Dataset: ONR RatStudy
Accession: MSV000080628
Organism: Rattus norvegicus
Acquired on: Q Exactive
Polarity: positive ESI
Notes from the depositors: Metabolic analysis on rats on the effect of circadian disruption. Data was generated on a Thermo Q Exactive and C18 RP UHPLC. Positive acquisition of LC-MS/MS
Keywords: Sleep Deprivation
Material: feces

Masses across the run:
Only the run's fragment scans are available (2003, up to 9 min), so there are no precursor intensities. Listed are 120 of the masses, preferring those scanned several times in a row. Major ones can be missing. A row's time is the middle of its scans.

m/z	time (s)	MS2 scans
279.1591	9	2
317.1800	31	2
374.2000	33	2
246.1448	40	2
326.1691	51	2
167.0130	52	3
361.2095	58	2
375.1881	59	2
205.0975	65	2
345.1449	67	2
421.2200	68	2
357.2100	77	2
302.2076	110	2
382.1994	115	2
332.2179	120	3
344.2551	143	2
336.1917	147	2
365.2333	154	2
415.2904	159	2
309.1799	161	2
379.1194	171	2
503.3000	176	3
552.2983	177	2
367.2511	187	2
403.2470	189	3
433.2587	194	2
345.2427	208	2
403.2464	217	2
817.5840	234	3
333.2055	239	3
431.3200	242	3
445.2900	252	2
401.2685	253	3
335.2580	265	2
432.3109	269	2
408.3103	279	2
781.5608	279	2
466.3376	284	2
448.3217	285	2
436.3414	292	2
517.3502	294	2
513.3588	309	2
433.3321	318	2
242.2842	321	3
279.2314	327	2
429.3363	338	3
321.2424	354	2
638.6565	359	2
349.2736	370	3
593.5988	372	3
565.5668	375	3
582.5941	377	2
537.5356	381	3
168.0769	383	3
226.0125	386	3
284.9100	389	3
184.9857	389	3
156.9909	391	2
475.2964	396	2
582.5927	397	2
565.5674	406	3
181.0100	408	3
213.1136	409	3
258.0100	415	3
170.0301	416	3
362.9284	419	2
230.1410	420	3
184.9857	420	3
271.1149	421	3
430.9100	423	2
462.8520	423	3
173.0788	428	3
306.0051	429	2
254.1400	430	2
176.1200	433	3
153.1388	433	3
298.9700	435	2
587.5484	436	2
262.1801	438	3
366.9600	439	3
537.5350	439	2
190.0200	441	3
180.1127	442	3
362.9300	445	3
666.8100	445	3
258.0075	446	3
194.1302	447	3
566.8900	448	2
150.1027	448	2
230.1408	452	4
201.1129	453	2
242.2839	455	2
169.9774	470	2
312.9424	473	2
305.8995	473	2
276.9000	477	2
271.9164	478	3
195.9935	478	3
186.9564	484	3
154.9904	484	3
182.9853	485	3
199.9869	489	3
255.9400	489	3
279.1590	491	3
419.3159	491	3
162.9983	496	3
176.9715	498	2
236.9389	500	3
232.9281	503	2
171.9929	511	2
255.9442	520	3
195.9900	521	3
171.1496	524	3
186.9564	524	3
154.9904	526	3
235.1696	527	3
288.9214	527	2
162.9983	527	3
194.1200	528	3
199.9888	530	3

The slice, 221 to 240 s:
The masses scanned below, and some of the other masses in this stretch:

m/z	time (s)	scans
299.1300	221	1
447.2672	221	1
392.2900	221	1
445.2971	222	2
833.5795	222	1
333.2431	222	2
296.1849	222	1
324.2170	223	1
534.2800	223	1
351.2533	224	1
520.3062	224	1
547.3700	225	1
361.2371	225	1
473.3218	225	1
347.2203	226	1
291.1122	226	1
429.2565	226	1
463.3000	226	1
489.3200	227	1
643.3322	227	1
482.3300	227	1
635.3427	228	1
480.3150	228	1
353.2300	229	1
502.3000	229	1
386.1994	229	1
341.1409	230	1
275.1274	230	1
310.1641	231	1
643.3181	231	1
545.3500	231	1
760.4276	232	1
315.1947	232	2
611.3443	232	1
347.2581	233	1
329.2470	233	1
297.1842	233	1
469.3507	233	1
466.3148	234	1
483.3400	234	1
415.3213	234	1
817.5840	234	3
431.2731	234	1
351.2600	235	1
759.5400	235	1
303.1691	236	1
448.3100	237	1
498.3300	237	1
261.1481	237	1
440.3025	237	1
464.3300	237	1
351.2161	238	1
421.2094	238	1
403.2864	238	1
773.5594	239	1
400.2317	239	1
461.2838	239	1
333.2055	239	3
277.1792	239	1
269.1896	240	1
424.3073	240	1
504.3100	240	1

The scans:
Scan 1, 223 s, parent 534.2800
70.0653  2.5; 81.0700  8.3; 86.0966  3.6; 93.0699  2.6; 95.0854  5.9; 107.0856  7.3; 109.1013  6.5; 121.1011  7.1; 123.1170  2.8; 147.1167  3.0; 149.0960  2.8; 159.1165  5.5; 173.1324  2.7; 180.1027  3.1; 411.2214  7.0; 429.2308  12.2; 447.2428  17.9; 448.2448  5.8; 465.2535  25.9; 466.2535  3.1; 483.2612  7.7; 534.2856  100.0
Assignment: Fragments with one fitting formula: 173.1324 C13H17+, 159.1165 C12H15+, 147.1167 C11H15+, 123.1170 C9H15+, 121.1011 C9H13+, 109.1013 C8H13+, 107.0856 C8H11+, 95.0854 C7H11+, 93.0699 C7H9+, 86.0966 C5H12N+, 81.0700 C6H9+, 70.0653 C4H8N+.

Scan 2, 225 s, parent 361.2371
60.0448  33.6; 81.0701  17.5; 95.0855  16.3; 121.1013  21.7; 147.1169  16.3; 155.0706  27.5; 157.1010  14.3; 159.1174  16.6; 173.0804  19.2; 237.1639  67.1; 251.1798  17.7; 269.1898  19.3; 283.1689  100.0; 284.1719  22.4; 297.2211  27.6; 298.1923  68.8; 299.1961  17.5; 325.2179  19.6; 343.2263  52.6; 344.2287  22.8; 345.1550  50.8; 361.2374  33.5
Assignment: Likely formula C22H32O4 ([M+H]+, ion C22H33O4+).
Ranked candidates for C22H32O4 [M+H]+: CC(C(=O)O)C1CCC2C3CCC4CC5CCC4(C)C3(O5)C(=O)CC12C 20%; CC(C(=O)O)C1CCC2C3CCC4CC(=O)CCC4(C)C3C(=O)CC12C 3%; not listed 77%
Peaks: m/z 81.0701 C6H9+; m/z 95.0855 C7H11+; m/z 121.1013 C9H13+; m/z 147.1169 C11H15+; m/z 155.0706 C8H11O3+; m/z 157.1010 C12H13+; m/z 159.1174 C12H15+; m/z 173.0804 C8H13O4+; m/z 251.1798 C19H23+; m/z 269.1898 C19H25O+ loss of C3H8O3; m/z 283.1689 C19H23O2+; m/z 297.2211 C21H29O+ loss of CH2O2 + H2O; m/z 298.1923 C20H26O2+•; m/z 325.2179 C22H29O2+ loss of 2 H2O; m/z 343.2263 C22H31O3+ loss of H2O; m/z 361.2374 C22H33O4+ (precursor)

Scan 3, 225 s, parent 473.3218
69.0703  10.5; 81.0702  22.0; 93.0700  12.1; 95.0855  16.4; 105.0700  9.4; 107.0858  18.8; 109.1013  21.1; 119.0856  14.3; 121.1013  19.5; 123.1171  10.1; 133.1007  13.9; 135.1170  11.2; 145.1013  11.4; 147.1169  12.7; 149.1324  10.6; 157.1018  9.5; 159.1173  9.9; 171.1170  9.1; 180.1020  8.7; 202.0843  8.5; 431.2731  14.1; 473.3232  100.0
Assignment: Ion formula probably C27H46NaO5+. A better scan would help confirm this.
Peaks: m/z 69.0703 C5H9+; m/z 81.0702 C6H9+; m/z 93.0700 C7H9+; m/z 95.0855 C7H11+; m/z 105.0700 C8H9+; m/z 107.0858 C8H11+; m/z 109.1013 C8H13+; m/z 119.0856 C9H11+; m/z 121.1013 C9H13+; m/z 123.1171 C9H15+; m/z 133.1007 C10H13+; m/z 135.1170 C10H15+; m/z 145.1013 C11H13+; m/z 147.1169 C11H15+; m/z 149.1324 C11H17+; m/z 157.1018 C12H13+; m/z 159.1173 C12H15+; m/z 171.1170 C13H15+; m/z 473.3232 C27H46NaO5+ (precursor)

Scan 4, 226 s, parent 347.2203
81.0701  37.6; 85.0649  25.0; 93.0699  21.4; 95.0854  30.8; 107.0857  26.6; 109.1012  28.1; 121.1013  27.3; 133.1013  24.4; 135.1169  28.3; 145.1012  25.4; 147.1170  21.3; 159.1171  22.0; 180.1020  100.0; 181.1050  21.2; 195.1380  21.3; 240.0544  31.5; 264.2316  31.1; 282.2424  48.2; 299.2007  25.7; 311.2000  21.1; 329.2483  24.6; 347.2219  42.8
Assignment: Ion formula probably C21H31O4+.
Peaks: m/z 81.0701 C6H9+; m/z 85.0649 C5H9O+; m/z 93.0699 C7H9+; m/z 95.0854 C7H11+; m/z 107.0857 C8H11+; m/z 109.1012 C8H13+; m/z 121.1013 C9H13+; m/z 133.1013 C10H13+; m/z 135.1169 C10H15+; m/z 145.1012 C11H13+; m/z 147.1170 C11H15+; m/z 159.1171 C12H15+; m/z 195.1380 C12H19O2+; m/z 299.2007 C20H27O2+ loss of CH4O2; m/z 311.2000 C21H27O2+ loss of 2 H2O; m/z 347.2219 C21H31O4+ (precursor)

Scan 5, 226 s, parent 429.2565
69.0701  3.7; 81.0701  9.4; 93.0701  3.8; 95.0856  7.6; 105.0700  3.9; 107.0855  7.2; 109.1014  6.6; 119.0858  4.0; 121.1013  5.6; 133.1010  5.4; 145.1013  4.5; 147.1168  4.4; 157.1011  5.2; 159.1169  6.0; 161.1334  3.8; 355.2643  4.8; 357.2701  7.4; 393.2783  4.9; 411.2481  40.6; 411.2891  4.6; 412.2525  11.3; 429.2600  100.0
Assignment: Precursor loses H2O to 411.2481, HCl to 393.2783. Fragments with one fitting formula: 161.1334 C12H17+, 159.1169 C12H15+, 157.1011 C12H13+, 147.1168 C11H15+, 145.1013 C11H13+, 133.1010 C10H13+, 121.1013 C9H13+, 119.0858 C9H11+, 109.1014 C8H13+, 107.0855 C8H11+, 105.0700 C8H9+, 95.0856 C7H11+, 93.0701 C7H9+, 81.0701 C6H9+, 69.0701 C5H9+. Ranked ion formulas (unconfirmed): C25H37N2O2S+ 0.31.

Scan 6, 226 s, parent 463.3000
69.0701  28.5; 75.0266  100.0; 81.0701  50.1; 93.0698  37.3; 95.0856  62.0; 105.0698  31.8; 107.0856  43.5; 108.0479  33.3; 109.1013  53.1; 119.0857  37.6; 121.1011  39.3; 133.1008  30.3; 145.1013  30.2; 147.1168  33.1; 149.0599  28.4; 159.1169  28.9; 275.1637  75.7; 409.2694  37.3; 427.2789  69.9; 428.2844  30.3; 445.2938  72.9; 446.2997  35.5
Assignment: Precursor loses 2 H2O to 427.2789, 3 H2O to 409.2694. Fragments with one fitting formula: 159.1169 C12H15+, 147.1168 C11H15+, 145.1013 C11H13+, 133.1008 C10H13+, 121.1011 C9H13+, 119.0857 C9H11+, 109.1013 C8H13+, 107.0856 C8H11+, 105.0698 C8H9+, 95.0856 C7H11+, 93.0698 C7H9+, 81.0701 C6H9+, 69.0701 C5H9+.

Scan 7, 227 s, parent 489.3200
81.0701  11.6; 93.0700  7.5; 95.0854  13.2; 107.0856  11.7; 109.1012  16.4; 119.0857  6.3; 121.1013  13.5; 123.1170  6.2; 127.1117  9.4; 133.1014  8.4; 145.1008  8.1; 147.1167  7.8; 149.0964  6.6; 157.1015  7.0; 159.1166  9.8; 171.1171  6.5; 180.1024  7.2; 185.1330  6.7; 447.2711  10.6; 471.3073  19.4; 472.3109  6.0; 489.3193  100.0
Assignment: Ion formula probably C29H45O6+. A better scan would help confirm this.
Peaks: m/z 81.0701 C6H9+; m/z 93.0700 C7H9+; m/z 95.0854 C7H11+; m/z 107.0856 C8H11+; m/z 109.1012 C8H13+; m/z 119.0857 C9H11+; m/z 121.1013 C9H13+; m/z 123.1170 C9H15+; m/z 127.1117 C8H15O+; m/z 133.1014 C10H13+; m/z 145.1008 C11H13+; m/z 147.1167 C11H15+; m/z 149.0964 C10H13O+; m/z 157.1015 C12H13+; m/z 159.1166 C12H15+; m/z 171.1171 C13H15+; m/z 185.1330 C14H17+; m/z 489.3193 C29H45O6+ (precursor)

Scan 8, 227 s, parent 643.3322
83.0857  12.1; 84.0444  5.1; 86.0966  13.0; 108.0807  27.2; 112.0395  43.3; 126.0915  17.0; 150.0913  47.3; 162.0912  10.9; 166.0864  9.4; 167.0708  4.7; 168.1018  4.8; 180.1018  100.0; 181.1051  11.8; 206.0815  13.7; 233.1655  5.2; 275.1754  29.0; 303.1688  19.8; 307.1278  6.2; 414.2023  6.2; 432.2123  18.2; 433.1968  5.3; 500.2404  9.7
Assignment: Ion formula probably C28H47N6O11+. This spectrum alone may not be enough to confirm it.
Peaks: m/z 83.0857 C6H11+; m/z 84.0444 C4H6NO+; m/z 86.0966 C5H12N+; m/z 108.0807 C7H10N+; m/z 112.0395 C5H6NO2+; m/z 126.0915 C7H12NO+; m/z 150.0913 C9H12NO+; m/z 162.0912 C10H12NO+; m/z 166.0864 C9H12NO2+; m/z 167.0708 C9H11O3+; m/z 168.1018 C9H14NO2+; m/z 180.1018 C10H14NO2+; m/z 206.0815 C11H12NO3+; m/z 233.1655 C14H21N2O+; m/z 275.1754 C16H23N2O2+; m/z 432.2123 C22H30N3O6+; m/z 433.1968 C22H29N2O7+; m/z 500.2404 C26H34N3O7+

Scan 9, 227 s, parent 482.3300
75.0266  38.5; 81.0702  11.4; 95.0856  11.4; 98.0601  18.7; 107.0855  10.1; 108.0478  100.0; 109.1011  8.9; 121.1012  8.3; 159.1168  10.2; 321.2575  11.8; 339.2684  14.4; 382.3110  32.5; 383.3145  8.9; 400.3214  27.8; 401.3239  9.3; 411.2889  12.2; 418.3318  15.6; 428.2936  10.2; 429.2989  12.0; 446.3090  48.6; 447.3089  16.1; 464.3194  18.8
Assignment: Likely formula C27H47NO4S ([M+H]+, ion C27H48NO4S+). Class: Steroids and steroid derivatives.
Ranked candidates for C27H47NO4S [M+H]+: CC(CCC(=O)NCCS(C)=O)C1CCC2C3C(O)CC4CC(O)CCC4(C)C3CCC12C 10%; CC(CCC(=O)NCCS(C)=O)C1CCC2C3CCC4CC(O)CCC4(C)C3CC(O)C12C 8%; CSCCNC(=O)CCC(C)C1CCC2C3C(O)CC4CC(O)CCC4(C)C3CC(O)C12C 5%; CSCCNC(=O)CCC(C)C1CCC2C3C(O)C(O)C4CC(O)CCC4(C)C3CCC12C 3%; CC(CCC(=O)NCCS(C)=O)C1CCC2C3CC(O)C4CC(O)CCC4(C)C3CCC12C (in silico) 3%; not listed 71%
Peaks: m/z 75.0266 C3H7S+; m/z 81.0702 C6H9+; m/z 95.0856 C7H11+; m/z 98.0601 C5H8NO+; m/z 107.0855 C8H11+; m/z 108.0478 C3H10NOS+; m/z 109.1011 C8H13+; m/z 121.1012 C9H13+; m/z 159.1168 C12H15+; m/z 321.2575 C24H33+; m/z 339.2684 C24H35O+; m/z 382.3110 C26H40NO+; m/z 400.3214 C26H42NO2+; m/z 418.3318 C26H44NO3+ loss of CH4OS; m/z 446.3090 C27H44NO2S+ loss of 2 H2O; m/z 464.3194 C27H46NO3S+ loss of H2O

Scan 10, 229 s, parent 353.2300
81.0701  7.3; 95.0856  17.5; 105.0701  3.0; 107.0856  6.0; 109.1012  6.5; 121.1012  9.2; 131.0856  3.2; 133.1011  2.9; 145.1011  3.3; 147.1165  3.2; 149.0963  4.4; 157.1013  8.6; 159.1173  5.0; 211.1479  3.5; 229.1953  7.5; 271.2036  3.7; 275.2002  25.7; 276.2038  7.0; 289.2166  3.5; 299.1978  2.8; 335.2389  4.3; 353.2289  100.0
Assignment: Precursor loses 3 H2O to 299.1978. Fragments with one fitting formula: 159.1173 C12H15+, 157.1013 C12H13+, 147.1165 C11H15+, 145.1011 C11H13+, 133.1011 C10H13+, 131.0856 C10H11+, 121.1012 C9H13+, 109.1012 C8H13+, 107.0856 C8H11+, 105.0701 C8H9+, 95.0856 C7H11+, 81.0701 C6H9+. Ranked ion formulas (unconfirmed): C20H33O5+ 0.16.

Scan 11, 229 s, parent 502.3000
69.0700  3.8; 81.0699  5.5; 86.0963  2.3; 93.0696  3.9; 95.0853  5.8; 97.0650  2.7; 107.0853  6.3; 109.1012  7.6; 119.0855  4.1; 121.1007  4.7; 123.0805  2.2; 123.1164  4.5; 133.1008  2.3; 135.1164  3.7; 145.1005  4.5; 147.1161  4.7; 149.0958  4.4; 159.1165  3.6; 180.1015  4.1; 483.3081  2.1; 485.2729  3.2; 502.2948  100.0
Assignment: Ion formula probably C27H45NNaO4S+. This ion alone may not settle the call.
Peaks: m/z 69.0700 C5H9+; m/z 81.0699 C6H9+; m/z 86.0963 C5H12N+; m/z 93.0696 C7H9+; m/z 95.0853 C7H11+; m/z 97.0650 C6H9O+; m/z 107.0853 C8H11+; m/z 109.1012 C8H13+; m/z 119.0855 C9H11+; m/z 121.1007 C9H13+; m/z 123.0805 C8H11O+; m/z 123.1164 C9H15+; m/z 133.1008 C10H13+; m/z 135.1164 C10H15+; m/z 145.1005 C11H13+; m/z 147.1161 C11H15+; m/z 149.0958 C10H13O+; m/z 159.1165 C12H15+; m/z 180.1015 C10H14NO2+; m/z 485.2729 C27H42NaO4S+ loss of NH3; m/z 502.2948 C27H45NNaO4S+ (precursor)

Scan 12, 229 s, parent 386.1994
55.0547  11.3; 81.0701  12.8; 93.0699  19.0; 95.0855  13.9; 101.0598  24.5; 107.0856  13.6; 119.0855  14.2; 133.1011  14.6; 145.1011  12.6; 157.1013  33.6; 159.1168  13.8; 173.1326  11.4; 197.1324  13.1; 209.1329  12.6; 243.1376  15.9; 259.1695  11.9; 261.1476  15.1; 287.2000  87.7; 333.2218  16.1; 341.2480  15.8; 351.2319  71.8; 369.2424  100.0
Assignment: Fragments with one fitting formula: 173.1326 C13H17+, 159.1168 C12H15+, 157.1013 C12H13+, 145.1011 C11H13+, 133.1011 C10H13+, 119.0855 C9H11+, 107.0856 C8H11+, 95.0855 C7H11+, 93.0699 C7H9+, 81.0701 C6H9+, 55.0547 C4H7+.

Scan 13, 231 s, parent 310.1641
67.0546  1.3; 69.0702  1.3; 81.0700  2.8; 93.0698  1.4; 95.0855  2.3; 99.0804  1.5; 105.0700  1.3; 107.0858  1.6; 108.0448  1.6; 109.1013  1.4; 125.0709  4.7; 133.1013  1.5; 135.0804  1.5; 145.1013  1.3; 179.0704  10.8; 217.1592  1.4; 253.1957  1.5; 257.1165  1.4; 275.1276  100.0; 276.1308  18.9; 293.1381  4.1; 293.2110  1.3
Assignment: Ion formula probably C16H24NO5+.
Peaks: m/z 179.0704 C10H11O3+; m/z 275.1276 C16H19O4+ loss of H2O + NH3; m/z 293.1381 C16H21O5+ loss of NH3

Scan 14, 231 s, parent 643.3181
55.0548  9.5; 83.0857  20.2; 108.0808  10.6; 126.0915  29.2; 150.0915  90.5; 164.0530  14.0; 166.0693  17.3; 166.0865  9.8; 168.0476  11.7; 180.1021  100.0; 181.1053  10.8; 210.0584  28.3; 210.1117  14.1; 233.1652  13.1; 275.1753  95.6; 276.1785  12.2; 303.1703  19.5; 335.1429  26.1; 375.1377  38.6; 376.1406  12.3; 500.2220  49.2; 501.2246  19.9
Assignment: Likely formula C33H46N4O7S ([M+H]+, ion C33H47N4O7S+).
Peaks: m/z 55.0548 C4H7+; m/z 83.0857 C6H11+; m/z 108.0808 C7H10N+; m/z 126.0915 C7H12NO+; m/z 150.0915 C9H12NO+; m/z 164.0530 C9H10NS+; m/z 166.0693 C9H12NS+; m/z 166.0865 C9H12NO2+; m/z 168.0476 C8H10NOS+; m/z 180.1021 C10H14NO2+; m/z 210.0584 C10H12NO2S+; m/z 210.1117 C11H16NO3+; m/z 233.1652 C14H21N2O+; m/z 275.1753 C16H23N2O2+; m/z 303.1703 C17H23N2O3+; m/z 375.1377 C19H23N2O4S+; m/z 500.2220 C26H34N3O5S+

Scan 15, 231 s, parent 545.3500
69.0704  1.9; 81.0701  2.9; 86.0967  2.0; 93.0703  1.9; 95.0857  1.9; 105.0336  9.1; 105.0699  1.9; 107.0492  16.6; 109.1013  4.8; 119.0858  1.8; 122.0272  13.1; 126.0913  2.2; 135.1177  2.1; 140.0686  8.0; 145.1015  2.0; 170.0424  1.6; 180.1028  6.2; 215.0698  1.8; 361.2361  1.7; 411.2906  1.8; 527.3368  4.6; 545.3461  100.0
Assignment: Fragments with one fitting formula: 145.1015 C11H13+, 135.1177 C10H15+, 119.0858 C9H11+, 109.1013 C8H13+, 105.0699 C8H9+, 95.0857 C7H11+, 93.0703 C7H9+, 86.0967 C5H12N+, 81.0701 C6H9+, 69.0704 C5H9+.

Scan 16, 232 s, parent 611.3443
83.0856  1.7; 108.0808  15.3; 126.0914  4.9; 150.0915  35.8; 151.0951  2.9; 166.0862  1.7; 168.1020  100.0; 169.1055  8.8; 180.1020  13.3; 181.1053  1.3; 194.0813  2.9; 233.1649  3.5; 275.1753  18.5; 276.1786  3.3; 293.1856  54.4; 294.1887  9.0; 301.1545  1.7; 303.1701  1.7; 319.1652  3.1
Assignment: Ion formula probably C33H47N4O7+. Class: Tetrapyrroles and derivatives.
Peaks: m/z 108.0808 C7H10N+; m/z 126.0914 C7H12NO+; m/z 150.0915 C9H12NO+; m/z 168.1020 C9H14NO2+; m/z 180.1020 C10H14NO2+; m/z 275.1753 C16H23N2O2+; m/z 293.1856 C16H25N2O3+

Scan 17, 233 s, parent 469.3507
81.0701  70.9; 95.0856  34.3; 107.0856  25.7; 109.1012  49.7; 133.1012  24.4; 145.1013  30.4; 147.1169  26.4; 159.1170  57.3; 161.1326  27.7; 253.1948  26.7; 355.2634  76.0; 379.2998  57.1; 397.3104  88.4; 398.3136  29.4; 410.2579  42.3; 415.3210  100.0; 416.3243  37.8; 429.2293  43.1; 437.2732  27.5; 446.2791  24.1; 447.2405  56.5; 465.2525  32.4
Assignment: Likely formula C27H48O6 ([M+H]+, ion C27H49O6+). Class: Steroids and steroid derivatives. A better scan would help confirm this.
Peaks: m/z 81.0701 C6H9+; m/z 95.0856 C7H11+; m/z 107.0856 C8H11+; m/z 109.1012 C8H13+; m/z 133.1012 C10H13+; m/z 145.1013 C11H13+; m/z 147.1169 C11H15+; m/z 159.1170 C12H15+; m/z 161.1326 C12H17+; m/z 253.1948 C19H25+; m/z 355.2634 C24H35O2+; m/z 379.2998 C27H39O+; m/z 397.3104 C27H41O2+; m/z 415.3210 C27H43O3+ loss of 3 H2O

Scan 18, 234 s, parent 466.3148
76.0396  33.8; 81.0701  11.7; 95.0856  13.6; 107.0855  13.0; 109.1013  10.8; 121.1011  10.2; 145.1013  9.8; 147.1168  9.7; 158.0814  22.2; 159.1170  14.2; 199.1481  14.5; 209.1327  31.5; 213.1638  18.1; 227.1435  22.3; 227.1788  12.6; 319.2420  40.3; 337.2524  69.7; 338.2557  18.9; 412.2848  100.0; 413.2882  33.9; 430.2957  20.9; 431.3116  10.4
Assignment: C26H43NO6, seen as [M+H]+. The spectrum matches glycocholic acid, CC(CCC(=O)NCC(=O)O)C1CCC2C3C(O)CC4CC(O)CCC4(C)C3CC(O)C12C (MSI level 2). Belongs to Steroids and steroid derivatives.
Peaks: m/z 76.0396 C2H6NO2+; m/z 81.0701 C6H9+; m/z 95.0856 C7H11+; m/z 107.0855 C8H11+; m/z 109.1013 C8H13+; m/z 121.1011 C9H13+; m/z 145.1013 C11H13+; m/z 147.1168 C11H15+; m/z 158.0814 C7H12NO3+ from *C(C)CCC(=O)NCC(=O)O; m/z 159.1170 C12H15+; m/z 199.1481 C15H19+; m/z 209.1327 C16H17+; m/z 213.1638 C16H21+; m/z 227.1435 C16H19O+; m/z 227.1788 C17H23+; m/z 319.2420 C24H31+; m/z 337.2524 C24H33O+; m/z 412.2848 C26H38NO3+ loss of 3 H2O; m/z 430.2957 C26H40NO4+ loss of 2 H2O

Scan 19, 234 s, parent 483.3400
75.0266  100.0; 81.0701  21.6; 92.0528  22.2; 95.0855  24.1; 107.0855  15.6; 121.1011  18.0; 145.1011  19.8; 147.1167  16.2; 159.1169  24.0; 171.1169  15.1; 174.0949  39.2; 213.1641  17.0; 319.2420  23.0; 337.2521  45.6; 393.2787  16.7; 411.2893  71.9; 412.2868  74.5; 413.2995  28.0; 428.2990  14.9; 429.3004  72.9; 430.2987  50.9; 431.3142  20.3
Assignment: Comes out with scan 18, and the two masses fit one molecule, C26H43NO6, as [M+H]+ there and [M+NH4]+ here. That would make the ion C26H47N2O6+.
Peaks: m/z 81.0701 C6H9+; m/z 95.0855 C7H11+; m/z 107.0855 C8H11+; m/z 121.1011 C9H13+; m/z 145.1011 C11H13+; m/z 147.1167 C11H15+; m/z 159.1169 C12H15+; m/z 171.1169 C13H15+; m/z 213.1641 C16H21+; m/z 319.2420 C24H31+; m/z 337.2521 C24H33O+; m/z 412.2868 C26H38NO3+; m/z 413.2995 C22H41N2O5+ loss of C4H6O; m/z 428.2990 C23H42NO6+ loss of C3H5N; m/z 431.3142 C22H43N2O6+ loss of C4H4

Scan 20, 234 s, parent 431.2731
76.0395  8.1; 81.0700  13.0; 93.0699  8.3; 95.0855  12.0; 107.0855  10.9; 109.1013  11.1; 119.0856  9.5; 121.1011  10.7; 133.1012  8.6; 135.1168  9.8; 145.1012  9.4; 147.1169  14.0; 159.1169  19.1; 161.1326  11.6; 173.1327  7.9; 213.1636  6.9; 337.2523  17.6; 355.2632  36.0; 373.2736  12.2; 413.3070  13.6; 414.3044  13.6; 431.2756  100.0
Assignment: Fragments with one fitting formula: 173.1327 C13H17+, 161.1326 C12H17+, 159.1169 C12H15+, 147.1169 C11H15+, 145.1012 C11H13+, 135.1168 C10H15+, 133.1012 C10H13+, 121.1011 C9H13+, 119.0856 C9H11+, 109.1013 C8H13+, 107.0855 C8H11+, 95.0855 C7H11+, 93.0699 C7H9+, 81.0700 C6H9+, 76.0395 C2H6NO2+. Ranked ion formulas (unconfirmed): C25H39N2O2S+ 0.15.

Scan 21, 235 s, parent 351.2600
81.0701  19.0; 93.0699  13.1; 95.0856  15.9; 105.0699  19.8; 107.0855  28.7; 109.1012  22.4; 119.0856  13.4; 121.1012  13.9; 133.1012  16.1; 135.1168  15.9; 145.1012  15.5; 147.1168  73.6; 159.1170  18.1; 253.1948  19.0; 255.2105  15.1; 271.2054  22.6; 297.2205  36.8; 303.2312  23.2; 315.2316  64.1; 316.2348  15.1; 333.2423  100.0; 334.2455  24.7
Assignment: Fragments with one fitting formula: 147.1168 C11H15+, 145.1012 C11H13+, 135.1168 C10H15+, 133.1012 C10H13+, 121.1012 C9H13+, 119.0856 C9H11+, 109.1012 C8H13+, 107.0855 C8H11+, 105.0699 C8H9+, 95.0856 C7H11+, 93.0699 C7H9+, 81.0701 C6H9+.

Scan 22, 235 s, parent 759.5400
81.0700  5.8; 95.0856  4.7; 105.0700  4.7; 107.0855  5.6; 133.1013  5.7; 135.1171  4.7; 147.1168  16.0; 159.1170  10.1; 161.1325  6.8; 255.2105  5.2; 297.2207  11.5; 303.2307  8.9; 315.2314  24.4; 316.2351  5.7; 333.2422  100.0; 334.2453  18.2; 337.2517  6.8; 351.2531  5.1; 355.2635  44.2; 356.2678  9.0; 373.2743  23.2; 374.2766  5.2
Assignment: Fragments with one fitting formula: 161.1325 C12H17+, 159.1170 C12H15+, 147.1168 C11H15+, 133.1013 C10H13+, 107.0855 C8H11+, 81.0700 C6H9+.

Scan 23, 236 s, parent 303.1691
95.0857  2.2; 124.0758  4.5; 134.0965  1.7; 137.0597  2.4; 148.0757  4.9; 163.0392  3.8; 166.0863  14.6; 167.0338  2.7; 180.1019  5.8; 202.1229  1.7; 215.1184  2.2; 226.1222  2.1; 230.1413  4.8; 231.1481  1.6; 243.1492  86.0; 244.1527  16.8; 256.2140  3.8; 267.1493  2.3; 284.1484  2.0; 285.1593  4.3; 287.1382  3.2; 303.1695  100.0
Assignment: Tentatively CCC1=C(C)C(=O)NC1=Cc1[nH]c(C)c(CCC(=O)O)c1C or a related isomer (C17H22N2O3, [M+H]+). Class: Tetrapyrroles and derivatives.
Ranked candidates for C17H22N2O3 [M+H]+: CCC1=C(C)C(=O)NC1=Cc1[nH]c(C)c(CCC(=O)O)c1C 29%; CCC1=C(CC)C(=Cc2[nH]cc(CCC(=O)O)c2C)NC1=O 5%; CCC1=C(C)C(=O)NC1=Cc1cc(C)c(CCCC(=O)O)[nH]1 4%; not listed 62%
Peaks: m/z 124.0758 C7H10NO+; m/z 148.0757 C9H10NO+; m/z 163.0392 C9H7O3+; m/z 166.0863 C9H12NO2+; m/z 180.1019 C10H14NO2+; m/z 243.1492 C15H19N2O+ loss of C2H4O2; m/z 285.1593 C17H21N2O2+ loss of H2O; m/z 303.1695 C17H23N2O3+ (precursor)

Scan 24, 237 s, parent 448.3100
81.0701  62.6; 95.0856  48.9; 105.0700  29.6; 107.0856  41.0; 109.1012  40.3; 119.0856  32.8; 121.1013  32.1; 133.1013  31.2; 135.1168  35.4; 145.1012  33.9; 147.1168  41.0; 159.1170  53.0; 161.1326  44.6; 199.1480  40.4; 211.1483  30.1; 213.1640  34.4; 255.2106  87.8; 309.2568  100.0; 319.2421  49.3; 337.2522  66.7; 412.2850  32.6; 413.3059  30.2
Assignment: Fragments with one fitting formula: 161.1326 C12H17+, 159.1170 C12H15+, 147.1168 C11H15+, 145.1012 C11H13+, 135.1168 C10H15+, 133.1013 C10H13+, 121.1013 C9H13+, 119.0856 C9H11+, 109.1012 C8H13+, 107.0856 C8H11+, 105.0700 C8H9+, 95.0856 C7H11+, 81.0701 C6H9+.

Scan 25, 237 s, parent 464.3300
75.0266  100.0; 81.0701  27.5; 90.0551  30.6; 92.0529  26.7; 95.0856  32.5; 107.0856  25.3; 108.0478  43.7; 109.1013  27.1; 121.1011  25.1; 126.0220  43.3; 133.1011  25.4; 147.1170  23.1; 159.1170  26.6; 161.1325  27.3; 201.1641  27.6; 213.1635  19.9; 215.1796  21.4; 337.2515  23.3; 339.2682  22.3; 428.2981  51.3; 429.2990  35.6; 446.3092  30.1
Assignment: Fragments with one fitting formula: 161.1325 C12H17+, 159.1170 C12H15+, 147.1170 C11H15+, 133.1011 C10H13+, 121.1011 C9H13+, 109.1013 C8H13+, 107.0856 C8H11+, 95.0856 C7H11+, 90.0551 C3H8NO2+, 81.0701 C6H9+.

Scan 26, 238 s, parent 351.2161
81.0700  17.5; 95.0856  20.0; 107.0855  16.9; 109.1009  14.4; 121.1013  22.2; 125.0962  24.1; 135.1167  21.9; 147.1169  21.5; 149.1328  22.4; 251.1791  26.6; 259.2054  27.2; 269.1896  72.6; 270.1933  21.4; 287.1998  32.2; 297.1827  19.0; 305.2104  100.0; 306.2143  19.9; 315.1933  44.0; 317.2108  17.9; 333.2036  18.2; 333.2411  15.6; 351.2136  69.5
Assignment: Precursor loses CH2O2 to 305.2104, CH2O2 + H2O to 287.1998. Fragments with one fitting formula: 149.1328 C11H17+, 147.1169 C11H15+, 135.1167 C10H15+, 121.1013 C9H13+, 109.1009 C8H13+, 107.0855 C8H11+, 95.0856 C7H11+, 81.0700 C6H9+.

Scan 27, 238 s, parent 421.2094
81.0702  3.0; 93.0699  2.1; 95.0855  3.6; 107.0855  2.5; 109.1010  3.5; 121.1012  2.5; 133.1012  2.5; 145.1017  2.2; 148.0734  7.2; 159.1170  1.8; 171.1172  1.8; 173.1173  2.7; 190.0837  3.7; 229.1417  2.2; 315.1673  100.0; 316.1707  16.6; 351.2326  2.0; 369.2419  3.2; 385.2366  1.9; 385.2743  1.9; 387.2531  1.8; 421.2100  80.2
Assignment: Likely formula C23H30N2O4 ([M+Na]+, ion C23H30N2NaO4+).
Peaks: m/z 148.0734 C7H11NNaO+; m/z 315.1673 C16H24N2NaO3+; m/z 421.2100 C23H30N2NaO4+ (precursor)

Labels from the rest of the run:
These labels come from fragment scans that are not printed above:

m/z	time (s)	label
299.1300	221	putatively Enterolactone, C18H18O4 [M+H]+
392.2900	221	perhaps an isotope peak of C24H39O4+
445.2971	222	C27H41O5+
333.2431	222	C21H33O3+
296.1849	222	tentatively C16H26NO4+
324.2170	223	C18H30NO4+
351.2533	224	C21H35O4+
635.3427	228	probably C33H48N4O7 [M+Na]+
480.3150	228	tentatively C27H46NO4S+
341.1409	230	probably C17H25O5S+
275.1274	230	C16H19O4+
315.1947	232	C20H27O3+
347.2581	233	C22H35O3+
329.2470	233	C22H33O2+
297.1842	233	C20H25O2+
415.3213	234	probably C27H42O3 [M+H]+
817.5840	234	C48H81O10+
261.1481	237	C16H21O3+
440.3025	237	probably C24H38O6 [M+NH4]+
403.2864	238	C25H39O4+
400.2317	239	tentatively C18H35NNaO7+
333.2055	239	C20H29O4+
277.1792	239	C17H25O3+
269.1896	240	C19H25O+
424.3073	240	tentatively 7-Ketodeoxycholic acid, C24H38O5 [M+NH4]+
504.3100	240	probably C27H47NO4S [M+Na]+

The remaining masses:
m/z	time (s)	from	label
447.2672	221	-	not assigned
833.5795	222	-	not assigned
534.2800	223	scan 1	not assigned
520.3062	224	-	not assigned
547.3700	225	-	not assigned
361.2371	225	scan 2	probably C22H32O4 [M+H]+
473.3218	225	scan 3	tentatively C27H46NaO5+
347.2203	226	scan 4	tentatively C21H31O4+
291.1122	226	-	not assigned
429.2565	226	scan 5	not assigned
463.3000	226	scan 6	not assigned
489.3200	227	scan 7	tentatively C29H45O6+
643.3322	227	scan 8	tentatively C28H47N6O11+
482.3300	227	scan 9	probably C27H47NO4S [M+H]+
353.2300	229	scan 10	not assigned
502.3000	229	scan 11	tentatively C27H45NNaO4S+
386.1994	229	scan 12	not assigned
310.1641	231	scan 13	tentatively C16H24NO5+
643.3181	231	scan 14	probably C33H46N4O7S [M+H]+
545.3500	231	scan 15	not assigned
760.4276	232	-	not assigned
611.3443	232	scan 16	tentatively C33H47N4O7+
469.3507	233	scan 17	probably C27H48O6 [M+H]+
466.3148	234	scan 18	putatively glycocholic acid, C26H43NO6 [M+H]+
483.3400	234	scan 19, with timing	probably [M+NH4]+ of the molecule that gives 466.3148 (putatively glycocholic acid)
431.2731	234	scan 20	not assigned
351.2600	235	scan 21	not assigned
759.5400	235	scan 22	not assigned
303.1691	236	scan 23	tentatively CCC1=C(C)C(=O)NC1=Cc1[nH]c(C)c(CCC(=O)O)c1C or an isomer, C17H22N2O3 [M+H]+
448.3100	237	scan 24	not assigned
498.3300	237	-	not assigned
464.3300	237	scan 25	not assigned
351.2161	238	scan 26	not assigned
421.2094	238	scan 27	probably C23H30N2O4 [M+Na]+
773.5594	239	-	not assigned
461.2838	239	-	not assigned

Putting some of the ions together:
- At 234 s, 2 masses probably come from one molecule, putatively glycocholic acid (C26H43NO6): 466.3148 [M+H]+ and 483.3400 [M+NH4]+.